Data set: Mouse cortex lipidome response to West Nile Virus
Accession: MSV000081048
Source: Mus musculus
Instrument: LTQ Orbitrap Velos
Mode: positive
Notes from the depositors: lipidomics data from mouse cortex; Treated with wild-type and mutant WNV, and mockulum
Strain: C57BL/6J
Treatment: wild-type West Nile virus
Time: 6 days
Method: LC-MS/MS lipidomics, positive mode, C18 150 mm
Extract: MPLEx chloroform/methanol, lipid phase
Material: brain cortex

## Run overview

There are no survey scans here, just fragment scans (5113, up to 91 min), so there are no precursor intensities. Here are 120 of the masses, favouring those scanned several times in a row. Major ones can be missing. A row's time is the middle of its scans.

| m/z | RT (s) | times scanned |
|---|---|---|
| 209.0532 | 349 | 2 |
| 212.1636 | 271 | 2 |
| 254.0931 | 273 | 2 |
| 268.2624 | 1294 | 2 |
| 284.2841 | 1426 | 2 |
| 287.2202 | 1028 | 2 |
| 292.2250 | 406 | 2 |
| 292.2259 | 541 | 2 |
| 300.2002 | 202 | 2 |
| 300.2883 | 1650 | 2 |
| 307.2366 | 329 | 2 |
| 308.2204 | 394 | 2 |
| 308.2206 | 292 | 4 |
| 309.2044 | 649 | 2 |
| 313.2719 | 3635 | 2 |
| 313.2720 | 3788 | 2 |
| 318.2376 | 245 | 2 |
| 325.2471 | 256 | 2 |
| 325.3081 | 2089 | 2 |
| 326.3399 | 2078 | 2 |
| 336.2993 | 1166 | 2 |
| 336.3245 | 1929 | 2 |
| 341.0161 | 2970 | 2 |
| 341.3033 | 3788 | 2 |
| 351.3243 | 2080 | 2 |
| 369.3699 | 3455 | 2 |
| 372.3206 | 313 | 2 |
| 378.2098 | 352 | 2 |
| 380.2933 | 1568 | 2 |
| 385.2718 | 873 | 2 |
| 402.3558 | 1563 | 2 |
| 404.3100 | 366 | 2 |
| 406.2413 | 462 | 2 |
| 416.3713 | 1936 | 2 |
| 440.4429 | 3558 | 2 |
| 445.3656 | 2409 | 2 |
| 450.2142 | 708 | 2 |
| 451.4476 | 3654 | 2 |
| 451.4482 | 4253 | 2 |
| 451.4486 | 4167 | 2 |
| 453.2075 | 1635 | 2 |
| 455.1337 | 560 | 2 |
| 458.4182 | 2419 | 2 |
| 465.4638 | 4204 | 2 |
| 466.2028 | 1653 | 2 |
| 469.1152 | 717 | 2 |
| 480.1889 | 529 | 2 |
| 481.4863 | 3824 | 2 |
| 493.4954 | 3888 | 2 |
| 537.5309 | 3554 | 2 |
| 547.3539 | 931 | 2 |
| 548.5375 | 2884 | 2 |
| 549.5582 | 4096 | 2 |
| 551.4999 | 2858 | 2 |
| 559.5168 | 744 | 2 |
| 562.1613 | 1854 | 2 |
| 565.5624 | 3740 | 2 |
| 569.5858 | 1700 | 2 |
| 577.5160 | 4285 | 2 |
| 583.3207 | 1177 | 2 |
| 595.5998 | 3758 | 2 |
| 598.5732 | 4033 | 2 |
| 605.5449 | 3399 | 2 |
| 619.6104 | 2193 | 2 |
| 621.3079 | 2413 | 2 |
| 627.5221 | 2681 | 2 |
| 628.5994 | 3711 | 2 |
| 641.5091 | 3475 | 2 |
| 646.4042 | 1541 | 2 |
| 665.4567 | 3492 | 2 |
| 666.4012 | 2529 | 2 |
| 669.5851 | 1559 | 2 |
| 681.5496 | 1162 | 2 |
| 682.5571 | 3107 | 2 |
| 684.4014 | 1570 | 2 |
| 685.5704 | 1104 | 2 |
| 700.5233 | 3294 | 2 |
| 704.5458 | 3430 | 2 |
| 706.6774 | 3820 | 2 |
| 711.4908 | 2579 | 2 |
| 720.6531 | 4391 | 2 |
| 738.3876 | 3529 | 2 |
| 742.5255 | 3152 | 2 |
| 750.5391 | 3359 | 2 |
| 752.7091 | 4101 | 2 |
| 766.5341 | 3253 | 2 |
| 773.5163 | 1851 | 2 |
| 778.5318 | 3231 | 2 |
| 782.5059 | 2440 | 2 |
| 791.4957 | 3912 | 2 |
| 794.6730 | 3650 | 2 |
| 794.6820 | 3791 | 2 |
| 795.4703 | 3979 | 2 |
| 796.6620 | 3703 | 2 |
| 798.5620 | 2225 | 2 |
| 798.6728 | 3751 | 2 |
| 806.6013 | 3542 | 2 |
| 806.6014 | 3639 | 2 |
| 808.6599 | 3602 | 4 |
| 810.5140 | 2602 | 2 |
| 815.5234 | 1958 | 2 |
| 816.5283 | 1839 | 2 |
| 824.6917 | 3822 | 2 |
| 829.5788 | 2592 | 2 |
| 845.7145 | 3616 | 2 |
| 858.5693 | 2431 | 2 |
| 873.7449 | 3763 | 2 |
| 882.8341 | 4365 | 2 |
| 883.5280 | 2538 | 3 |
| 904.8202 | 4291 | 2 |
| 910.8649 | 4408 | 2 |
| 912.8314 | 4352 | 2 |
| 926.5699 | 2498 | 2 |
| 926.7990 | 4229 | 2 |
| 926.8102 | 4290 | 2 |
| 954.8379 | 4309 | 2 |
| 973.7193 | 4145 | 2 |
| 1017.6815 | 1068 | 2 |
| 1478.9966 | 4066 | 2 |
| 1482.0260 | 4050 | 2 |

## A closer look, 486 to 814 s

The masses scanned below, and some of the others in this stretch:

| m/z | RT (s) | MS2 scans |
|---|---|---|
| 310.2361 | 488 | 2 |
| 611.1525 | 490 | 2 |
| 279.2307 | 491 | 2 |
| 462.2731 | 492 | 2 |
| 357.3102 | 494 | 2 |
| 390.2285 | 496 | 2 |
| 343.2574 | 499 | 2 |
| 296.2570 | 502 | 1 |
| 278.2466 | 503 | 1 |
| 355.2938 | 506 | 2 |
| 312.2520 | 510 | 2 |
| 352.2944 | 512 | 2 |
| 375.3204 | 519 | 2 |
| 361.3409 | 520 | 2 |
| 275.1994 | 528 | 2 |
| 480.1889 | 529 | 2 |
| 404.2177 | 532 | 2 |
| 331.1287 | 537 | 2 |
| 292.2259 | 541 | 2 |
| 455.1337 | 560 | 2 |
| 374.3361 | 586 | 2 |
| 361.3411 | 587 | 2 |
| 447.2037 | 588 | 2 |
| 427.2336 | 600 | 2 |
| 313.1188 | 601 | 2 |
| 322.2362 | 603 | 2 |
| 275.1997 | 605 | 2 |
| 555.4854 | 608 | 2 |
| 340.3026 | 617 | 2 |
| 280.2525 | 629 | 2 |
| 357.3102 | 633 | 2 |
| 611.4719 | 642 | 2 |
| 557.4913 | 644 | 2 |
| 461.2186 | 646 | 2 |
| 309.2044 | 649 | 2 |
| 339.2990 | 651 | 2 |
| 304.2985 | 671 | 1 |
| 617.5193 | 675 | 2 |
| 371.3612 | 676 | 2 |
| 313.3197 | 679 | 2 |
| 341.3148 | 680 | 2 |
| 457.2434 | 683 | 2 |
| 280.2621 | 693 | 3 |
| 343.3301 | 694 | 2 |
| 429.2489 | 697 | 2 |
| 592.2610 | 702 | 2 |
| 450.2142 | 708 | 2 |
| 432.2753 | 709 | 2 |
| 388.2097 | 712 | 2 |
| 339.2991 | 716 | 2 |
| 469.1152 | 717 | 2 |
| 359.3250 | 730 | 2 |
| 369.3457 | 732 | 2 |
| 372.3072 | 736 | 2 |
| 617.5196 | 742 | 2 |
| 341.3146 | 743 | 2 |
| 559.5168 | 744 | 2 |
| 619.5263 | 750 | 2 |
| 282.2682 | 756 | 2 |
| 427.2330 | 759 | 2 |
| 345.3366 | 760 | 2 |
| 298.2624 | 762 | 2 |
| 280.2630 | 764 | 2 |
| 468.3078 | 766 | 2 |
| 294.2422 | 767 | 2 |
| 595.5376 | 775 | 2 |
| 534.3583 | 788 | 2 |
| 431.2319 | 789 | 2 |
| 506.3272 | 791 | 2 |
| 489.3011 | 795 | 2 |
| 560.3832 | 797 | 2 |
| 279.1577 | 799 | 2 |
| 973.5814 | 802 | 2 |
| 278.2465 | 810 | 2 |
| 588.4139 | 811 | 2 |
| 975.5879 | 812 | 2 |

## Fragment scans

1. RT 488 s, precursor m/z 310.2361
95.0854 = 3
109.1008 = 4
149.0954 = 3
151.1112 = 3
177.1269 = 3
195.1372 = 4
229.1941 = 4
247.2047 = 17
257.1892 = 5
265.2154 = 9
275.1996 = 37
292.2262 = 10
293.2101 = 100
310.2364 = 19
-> The ion is C18H32NO3+. Estimated probability 0.99.
Assigned peaks:
109.1008 C8H13+
195.1372 C12H19O2+
247.2047 C17H27O+ loss of CH5NO2
257.1892 C18H25O+ loss of 2 H2O + NH3
265.2154 C17H29O2+ loss of CH3NO
275.1996 C18H27O2+ loss of H2O + NH3
292.2262 C18H30NO2+ loss of H2O
293.2101 C18H29O3+ loss of NH3
310.2364 precursor

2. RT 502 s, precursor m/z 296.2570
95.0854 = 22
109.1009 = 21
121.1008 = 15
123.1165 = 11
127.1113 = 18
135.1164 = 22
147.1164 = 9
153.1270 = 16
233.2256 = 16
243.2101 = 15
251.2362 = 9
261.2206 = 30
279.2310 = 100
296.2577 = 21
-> The ion is C18H34NO2+. Estimated probability 1.00.
Assigned peaks:
95.0854 C7H11+
109.1009 C8H13+
121.1008 C9H13+
123.1165 C9H15+
127.1113 C8H15O+
135.1164 C10H15+
147.1164 C11H15+
153.1270 C10H17O+
233.2256 C17H29+ loss of CH5NO2
243.2101 C18H27+ loss of 2 H2O + NH3
251.2362 C17H31O+ loss of CH3NO
261.2206 C18H29O+ loss of H2O + NH3
279.2310 C18H31O2+ loss of NH3
296.2577 precursor

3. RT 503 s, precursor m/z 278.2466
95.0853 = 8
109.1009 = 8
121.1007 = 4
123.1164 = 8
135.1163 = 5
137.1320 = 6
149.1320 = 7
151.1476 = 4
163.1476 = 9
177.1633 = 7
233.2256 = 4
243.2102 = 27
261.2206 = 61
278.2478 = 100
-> The ion is C18H32NO+. Estimated probability 0.98.
Assigned peaks:
95.0853 C7H11+
109.1009 C8H13+
121.1007 C9H13+
123.1164 C9H15+
135.1163 C10H15+
137.1320 C10H17+
149.1320 C11H17+
151.1476 C11H19+
163.1476 C12H19+
177.1633 C13H21+
233.2256 C17H29+ loss of CH3NO
243.2102 C18H27+ loss of H2O + NH3
261.2206 C18H29O+ loss of NH3
278.2478 precursor

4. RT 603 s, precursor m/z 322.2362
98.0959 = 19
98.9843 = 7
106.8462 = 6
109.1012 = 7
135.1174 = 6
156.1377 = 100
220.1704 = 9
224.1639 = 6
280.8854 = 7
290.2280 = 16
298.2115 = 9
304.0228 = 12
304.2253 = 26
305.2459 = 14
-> The ion is C19H32NO3+. Estimated probability 0.99.
Assigned peaks:
98.0959 C6H12N+
109.1012 C8H13+
135.1174 C10H15+
156.1377 C9H18NO+
224.1639 C13H22NO2+ loss of C6H10O
304.2253 C19H30NO2+ loss of H2O

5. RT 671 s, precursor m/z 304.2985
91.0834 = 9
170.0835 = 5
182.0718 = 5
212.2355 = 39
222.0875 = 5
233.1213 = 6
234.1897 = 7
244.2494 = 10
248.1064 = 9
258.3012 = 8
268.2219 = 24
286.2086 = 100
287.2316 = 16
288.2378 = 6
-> Tentative composition C21H38N+.

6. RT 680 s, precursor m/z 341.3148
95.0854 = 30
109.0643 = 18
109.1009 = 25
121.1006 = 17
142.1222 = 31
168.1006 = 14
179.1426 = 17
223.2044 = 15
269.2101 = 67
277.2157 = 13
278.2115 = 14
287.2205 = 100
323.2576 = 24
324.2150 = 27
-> Fragments with one fitting formula: 142.1222 C8H16NO+, 121.1006 C9H13+, 109.1009 C8H13+, 95.0854 C7H11+. Formula: undetermined. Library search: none.

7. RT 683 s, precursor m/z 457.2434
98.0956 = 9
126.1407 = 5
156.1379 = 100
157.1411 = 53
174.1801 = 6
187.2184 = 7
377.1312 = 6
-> Fragments with one fitting formula: 156.1379 C9H18NO+, 98.0956 C6H12N+. Formula: undetermined. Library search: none.

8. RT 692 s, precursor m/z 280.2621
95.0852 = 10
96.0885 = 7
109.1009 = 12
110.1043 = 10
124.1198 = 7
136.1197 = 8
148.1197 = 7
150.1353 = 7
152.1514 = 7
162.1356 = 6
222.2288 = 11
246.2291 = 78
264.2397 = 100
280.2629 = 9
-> The ion is C18H34NO+. This scan alone may not settle the call. Some main peaks are unassigned, so the spectrum may be mixed.

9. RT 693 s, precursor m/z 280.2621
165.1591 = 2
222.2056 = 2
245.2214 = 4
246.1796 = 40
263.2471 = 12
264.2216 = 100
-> The ion is C18H34NO+. This scan alone may not settle the call. Some main peaks are unassigned, so the spectrum may be mixed.

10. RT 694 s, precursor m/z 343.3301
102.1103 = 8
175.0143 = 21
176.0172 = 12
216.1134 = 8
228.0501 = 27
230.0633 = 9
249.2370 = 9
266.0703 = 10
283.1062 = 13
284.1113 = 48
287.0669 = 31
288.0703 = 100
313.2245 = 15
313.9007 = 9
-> Tentative composition C20H43N2O2+. This scan alone may not settle the call. Some main peaks are unassigned, so the spectrum may be mixed.

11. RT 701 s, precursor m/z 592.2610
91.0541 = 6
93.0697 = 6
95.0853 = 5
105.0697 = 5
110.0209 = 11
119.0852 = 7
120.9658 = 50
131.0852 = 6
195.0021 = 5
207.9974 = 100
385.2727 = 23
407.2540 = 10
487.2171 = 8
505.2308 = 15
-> Likely the lipid LPS 22:6 (C28H44NO9P, [M+Na]+). Estimated probability 0.79.
Assigned peaks:
91.0541 C7H7+
93.0697 C7H9+
95.0853 C7H11+
105.0697 C8H9+
110.0209 C3H5NNaO2+
119.0852 C9H11+
131.0852 C10H11+
195.0021 C3H9NaO6P+
207.9974 C3H8NNaO6P+
385.2727 C25H37O3+
505.2308 C25H39NaO7P+ loss of C3H5NO2

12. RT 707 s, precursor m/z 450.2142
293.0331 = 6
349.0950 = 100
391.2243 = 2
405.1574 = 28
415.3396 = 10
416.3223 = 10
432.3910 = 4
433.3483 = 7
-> Losses from the precursor: C2H7N to 405.1574. Candidate ion formulas, none certain: C20H38NO6P2+, score 0.21. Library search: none.

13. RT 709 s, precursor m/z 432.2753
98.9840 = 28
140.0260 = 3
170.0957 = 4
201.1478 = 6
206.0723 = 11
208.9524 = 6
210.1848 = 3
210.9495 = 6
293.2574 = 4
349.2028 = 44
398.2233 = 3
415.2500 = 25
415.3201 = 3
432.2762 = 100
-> Losses from the precursor: NH3 to 415.2500. Fragments with one fitting formula: 170.0957 C12H12N+. Formula: undetermined. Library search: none.

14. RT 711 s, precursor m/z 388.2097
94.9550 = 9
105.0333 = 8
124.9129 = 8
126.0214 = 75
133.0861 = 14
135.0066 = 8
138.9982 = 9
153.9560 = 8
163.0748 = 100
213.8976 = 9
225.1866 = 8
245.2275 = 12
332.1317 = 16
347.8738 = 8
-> The ion is C22H30NO5+. This scan alone may not settle the call. Estimated probability 0.98.
Assigned peaks:
105.0333 C7H5O+
163.0748 C10H11O2+

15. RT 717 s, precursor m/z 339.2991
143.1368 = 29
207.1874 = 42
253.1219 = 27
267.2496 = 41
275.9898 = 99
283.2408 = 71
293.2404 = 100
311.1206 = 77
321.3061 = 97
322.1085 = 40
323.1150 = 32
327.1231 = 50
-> Tentative composition C20H39N2O2+. This scan alone may not settle the call. Some main peaks are unassigned, so the spectrum may be mixed.

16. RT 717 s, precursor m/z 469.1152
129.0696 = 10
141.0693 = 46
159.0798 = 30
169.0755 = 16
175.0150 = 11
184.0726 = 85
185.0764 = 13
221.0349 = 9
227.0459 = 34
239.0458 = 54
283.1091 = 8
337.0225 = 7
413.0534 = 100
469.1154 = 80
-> Losses from the precursor: C4H8 to 413.0534. Fragments with one fitting formula: 141.0693 C11H9+, 129.0696 C10H9+. Formula: undetermined. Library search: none.

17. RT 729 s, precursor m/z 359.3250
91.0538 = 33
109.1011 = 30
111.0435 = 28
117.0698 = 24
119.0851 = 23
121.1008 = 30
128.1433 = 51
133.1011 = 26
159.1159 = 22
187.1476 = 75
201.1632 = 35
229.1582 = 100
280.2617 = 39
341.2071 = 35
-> Fragments with one fitting formula: 159.1159 C12H15+, 133.1011 C10H13+, 128.1433 C8H18N+, 121.1008 C9H13+, 119.0851 C9H11+, 117.0698 C9H9+, 109.1011 C8H13+, 91.0538 C7H7+. Often a marker: 91.0538 (benzyl or tropylium); isomers are possible. Formula: undetermined. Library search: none.

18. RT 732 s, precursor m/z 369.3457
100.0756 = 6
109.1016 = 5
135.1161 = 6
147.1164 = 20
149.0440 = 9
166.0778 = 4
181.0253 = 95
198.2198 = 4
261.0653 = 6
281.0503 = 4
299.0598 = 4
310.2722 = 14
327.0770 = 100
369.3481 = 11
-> Fragments with one fitting formula: 147.1164 C11H15+, 135.1161 C10H15+, 100.0756 C5H10NO+. Formula: undetermined. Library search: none.

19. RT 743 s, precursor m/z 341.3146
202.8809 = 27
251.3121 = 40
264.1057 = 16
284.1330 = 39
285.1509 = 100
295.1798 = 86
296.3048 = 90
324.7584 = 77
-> Tentative composition C20H41N2O2+. This scan alone may not settle the call.

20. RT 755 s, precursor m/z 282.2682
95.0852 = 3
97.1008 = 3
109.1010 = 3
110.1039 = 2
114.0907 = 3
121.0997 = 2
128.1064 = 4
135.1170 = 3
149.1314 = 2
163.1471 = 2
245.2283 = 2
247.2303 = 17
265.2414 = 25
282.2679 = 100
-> Losses from the precursor: NH3 to 265.2414. Formula: undetermined. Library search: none.

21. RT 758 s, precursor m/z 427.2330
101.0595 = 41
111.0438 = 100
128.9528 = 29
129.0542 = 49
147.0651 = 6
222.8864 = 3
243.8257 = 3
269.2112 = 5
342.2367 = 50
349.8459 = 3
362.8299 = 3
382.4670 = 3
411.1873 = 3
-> Fragments with one fitting formula: 129.0542 C6H9O3+, 111.0438 C6H7O2+, 101.0595 C5H9O2+. Formula: undetermined. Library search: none.

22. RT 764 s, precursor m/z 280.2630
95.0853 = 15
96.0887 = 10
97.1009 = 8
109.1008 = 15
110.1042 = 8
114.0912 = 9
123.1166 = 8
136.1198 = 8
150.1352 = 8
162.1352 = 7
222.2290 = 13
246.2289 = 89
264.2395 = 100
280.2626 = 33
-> Tentative composition C18H34NO+. This scan alone may not settle the call. Some main peaks are unassigned, so the spectrum may be mixed.

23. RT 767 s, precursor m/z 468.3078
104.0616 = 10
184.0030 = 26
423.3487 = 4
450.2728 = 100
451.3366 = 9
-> The ion is C22H47NO7P+. Estimated probability 0.97. Class: Glycerophospholipids. This scan alone may not settle the call.

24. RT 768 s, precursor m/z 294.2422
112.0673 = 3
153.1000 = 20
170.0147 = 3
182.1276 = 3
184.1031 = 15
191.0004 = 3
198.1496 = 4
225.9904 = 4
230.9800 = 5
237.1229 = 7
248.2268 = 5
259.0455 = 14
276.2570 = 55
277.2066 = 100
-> Tentative composition C18H32NO2+. This scan alone may not settle the call. Some main peaks are unassigned, so the spectrum may be mixed.

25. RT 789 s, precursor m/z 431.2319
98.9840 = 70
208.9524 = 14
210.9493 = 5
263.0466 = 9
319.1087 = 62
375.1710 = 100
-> Losses from the precursor: C4H8 to 375.1710. Candidate ion formulas, none certain: C25H36O4P+, score 0.35. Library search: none.

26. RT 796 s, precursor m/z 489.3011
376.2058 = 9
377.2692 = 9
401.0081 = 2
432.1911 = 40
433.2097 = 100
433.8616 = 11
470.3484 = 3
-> Tentative composition C29H44O4P+. The selected precursor is its M+2 isotope peak.

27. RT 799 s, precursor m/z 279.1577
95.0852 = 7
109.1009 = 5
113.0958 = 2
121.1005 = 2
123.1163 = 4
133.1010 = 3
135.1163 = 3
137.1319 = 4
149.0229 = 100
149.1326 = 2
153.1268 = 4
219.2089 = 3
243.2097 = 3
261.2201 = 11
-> C16H23O4+; most likely C16H22O4 as [M+H]+. No structure assigned. Estimated probability 0.95. Class: Benzene and substituted derivatives.
Assigned peaks:
95.0852 C7H11+
109.1009 C8H13+
149.0229 C8H5O3+
153.1268 C10H17O+

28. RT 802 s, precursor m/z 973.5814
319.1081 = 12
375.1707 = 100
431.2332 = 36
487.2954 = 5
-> Tentative composition C58H87O8P2+. Estimated probability 0.83.
Assigned peaks:
319.1081 C17H20O4P+
375.1707 C21H28O4P+

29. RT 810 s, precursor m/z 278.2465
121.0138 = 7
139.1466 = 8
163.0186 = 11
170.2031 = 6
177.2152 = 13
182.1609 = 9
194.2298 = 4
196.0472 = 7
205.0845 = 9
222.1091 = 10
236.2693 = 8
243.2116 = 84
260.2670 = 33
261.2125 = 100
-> Tentative composition C18H32NO+. This scan alone may not settle the call. Some main peaks are unassigned, so the spectrum may be mixed.

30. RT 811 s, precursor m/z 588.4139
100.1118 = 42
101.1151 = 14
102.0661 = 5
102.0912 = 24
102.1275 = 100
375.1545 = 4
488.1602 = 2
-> Fragments with one fitting formula: 102.1275 C6H16N+, 102.0912 C5H12NO+, 102.0661 C3H8N3O+, 100.1118 C6H14N+. Formula: undetermined. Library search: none.

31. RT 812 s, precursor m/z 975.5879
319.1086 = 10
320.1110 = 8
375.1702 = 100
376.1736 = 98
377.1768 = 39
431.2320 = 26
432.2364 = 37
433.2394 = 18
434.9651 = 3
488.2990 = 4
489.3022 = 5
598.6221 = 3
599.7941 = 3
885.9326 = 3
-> Tentative composition C58H87O8P2+. The selected precursor is its M+2 isotope peak. Estimated probability 0.76.

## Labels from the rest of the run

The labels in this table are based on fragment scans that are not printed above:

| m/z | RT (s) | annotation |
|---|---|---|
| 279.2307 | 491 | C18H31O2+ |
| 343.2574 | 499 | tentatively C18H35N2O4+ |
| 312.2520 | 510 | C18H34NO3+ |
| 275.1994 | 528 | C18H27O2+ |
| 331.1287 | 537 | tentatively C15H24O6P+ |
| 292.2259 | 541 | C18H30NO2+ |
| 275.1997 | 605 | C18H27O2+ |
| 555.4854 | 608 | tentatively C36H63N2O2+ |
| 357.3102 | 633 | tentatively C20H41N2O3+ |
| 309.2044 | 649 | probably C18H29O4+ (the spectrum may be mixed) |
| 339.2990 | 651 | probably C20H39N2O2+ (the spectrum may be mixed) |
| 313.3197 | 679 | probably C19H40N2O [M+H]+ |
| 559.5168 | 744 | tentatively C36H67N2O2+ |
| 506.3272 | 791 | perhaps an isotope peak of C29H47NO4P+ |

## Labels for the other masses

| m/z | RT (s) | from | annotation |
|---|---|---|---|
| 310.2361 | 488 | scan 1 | C18H32NO3+ |
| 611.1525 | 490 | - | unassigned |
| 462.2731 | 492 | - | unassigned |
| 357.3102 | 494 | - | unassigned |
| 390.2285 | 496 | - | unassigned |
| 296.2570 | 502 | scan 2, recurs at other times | C18H34NO2+ (perhaps background, or a peak's tail) |
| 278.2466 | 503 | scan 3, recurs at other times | C18H32NO+ (perhaps background, or a peak's tail) |
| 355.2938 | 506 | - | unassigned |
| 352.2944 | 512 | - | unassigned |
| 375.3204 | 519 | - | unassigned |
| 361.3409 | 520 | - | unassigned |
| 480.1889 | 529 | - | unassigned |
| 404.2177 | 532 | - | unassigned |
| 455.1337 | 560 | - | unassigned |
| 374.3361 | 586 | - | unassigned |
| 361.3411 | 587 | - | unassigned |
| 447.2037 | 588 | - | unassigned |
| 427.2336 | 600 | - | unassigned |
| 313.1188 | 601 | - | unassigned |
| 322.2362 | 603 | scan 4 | C19H32NO3+ |
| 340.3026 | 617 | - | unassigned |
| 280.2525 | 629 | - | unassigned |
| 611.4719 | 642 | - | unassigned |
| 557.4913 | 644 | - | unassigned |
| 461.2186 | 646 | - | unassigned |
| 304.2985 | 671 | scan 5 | tentatively C21H38N+ |
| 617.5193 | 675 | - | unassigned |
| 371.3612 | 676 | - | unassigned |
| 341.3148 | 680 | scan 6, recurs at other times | unassigned (perhaps background, or a peak's tail) |
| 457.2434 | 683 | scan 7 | unassigned |
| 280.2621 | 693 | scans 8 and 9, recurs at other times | probably C18H34NO+ (the spectrum may be mixed) (perhaps background, or a peak's tail) |
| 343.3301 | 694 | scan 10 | tentatively C20H43N2O2+ (the spectrum may be mixed) |
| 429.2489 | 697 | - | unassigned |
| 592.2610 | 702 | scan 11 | likely LPS 22:6, C28H44NO9P [M+Na]+ |
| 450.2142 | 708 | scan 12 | unassigned |
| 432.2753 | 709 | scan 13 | unassigned |
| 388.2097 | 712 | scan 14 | probably C22H30NO5+ |
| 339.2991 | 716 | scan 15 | tentatively C20H39N2O2+ (the spectrum may be mixed) |
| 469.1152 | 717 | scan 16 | unassigned |
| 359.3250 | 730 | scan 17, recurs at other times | unassigned (perhaps background, or a peak's tail) |
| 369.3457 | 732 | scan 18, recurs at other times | unassigned (perhaps background, or a peak's tail) |
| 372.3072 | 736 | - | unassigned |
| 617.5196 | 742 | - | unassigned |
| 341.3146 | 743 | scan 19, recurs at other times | tentatively C20H41N2O2+ (perhaps background, or a peak's tail) |
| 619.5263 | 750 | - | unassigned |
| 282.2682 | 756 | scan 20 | unassigned |
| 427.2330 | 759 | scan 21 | unassigned |
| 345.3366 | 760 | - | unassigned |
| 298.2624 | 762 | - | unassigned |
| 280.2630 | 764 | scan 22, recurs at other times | tentatively C18H34NO+ (the spectrum may be mixed) (perhaps background, or a peak's tail) |
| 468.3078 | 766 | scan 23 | probably C22H47NO7P+ |
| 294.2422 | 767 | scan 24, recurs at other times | tentatively C18H32NO2+ (the spectrum may be mixed) (perhaps background, or a peak's tail) |
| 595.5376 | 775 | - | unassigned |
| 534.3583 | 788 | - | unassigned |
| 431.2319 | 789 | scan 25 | unassigned |
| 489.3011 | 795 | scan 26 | perhaps an isotope peak of C29H44O4P+ |
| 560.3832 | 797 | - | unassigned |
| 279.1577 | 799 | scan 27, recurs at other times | probably C16H22O4 [M+H]+ (perhaps background, or a peak's tail) |
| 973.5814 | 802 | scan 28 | tentatively C58H87O8P2+ |
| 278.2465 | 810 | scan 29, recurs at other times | tentatively C18H32NO+ (the spectrum may be mixed) (perhaps background, or a peak's tail) |
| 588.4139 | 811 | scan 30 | unassigned |
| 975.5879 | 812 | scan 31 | perhaps an isotope peak of C58H87O8P2+ |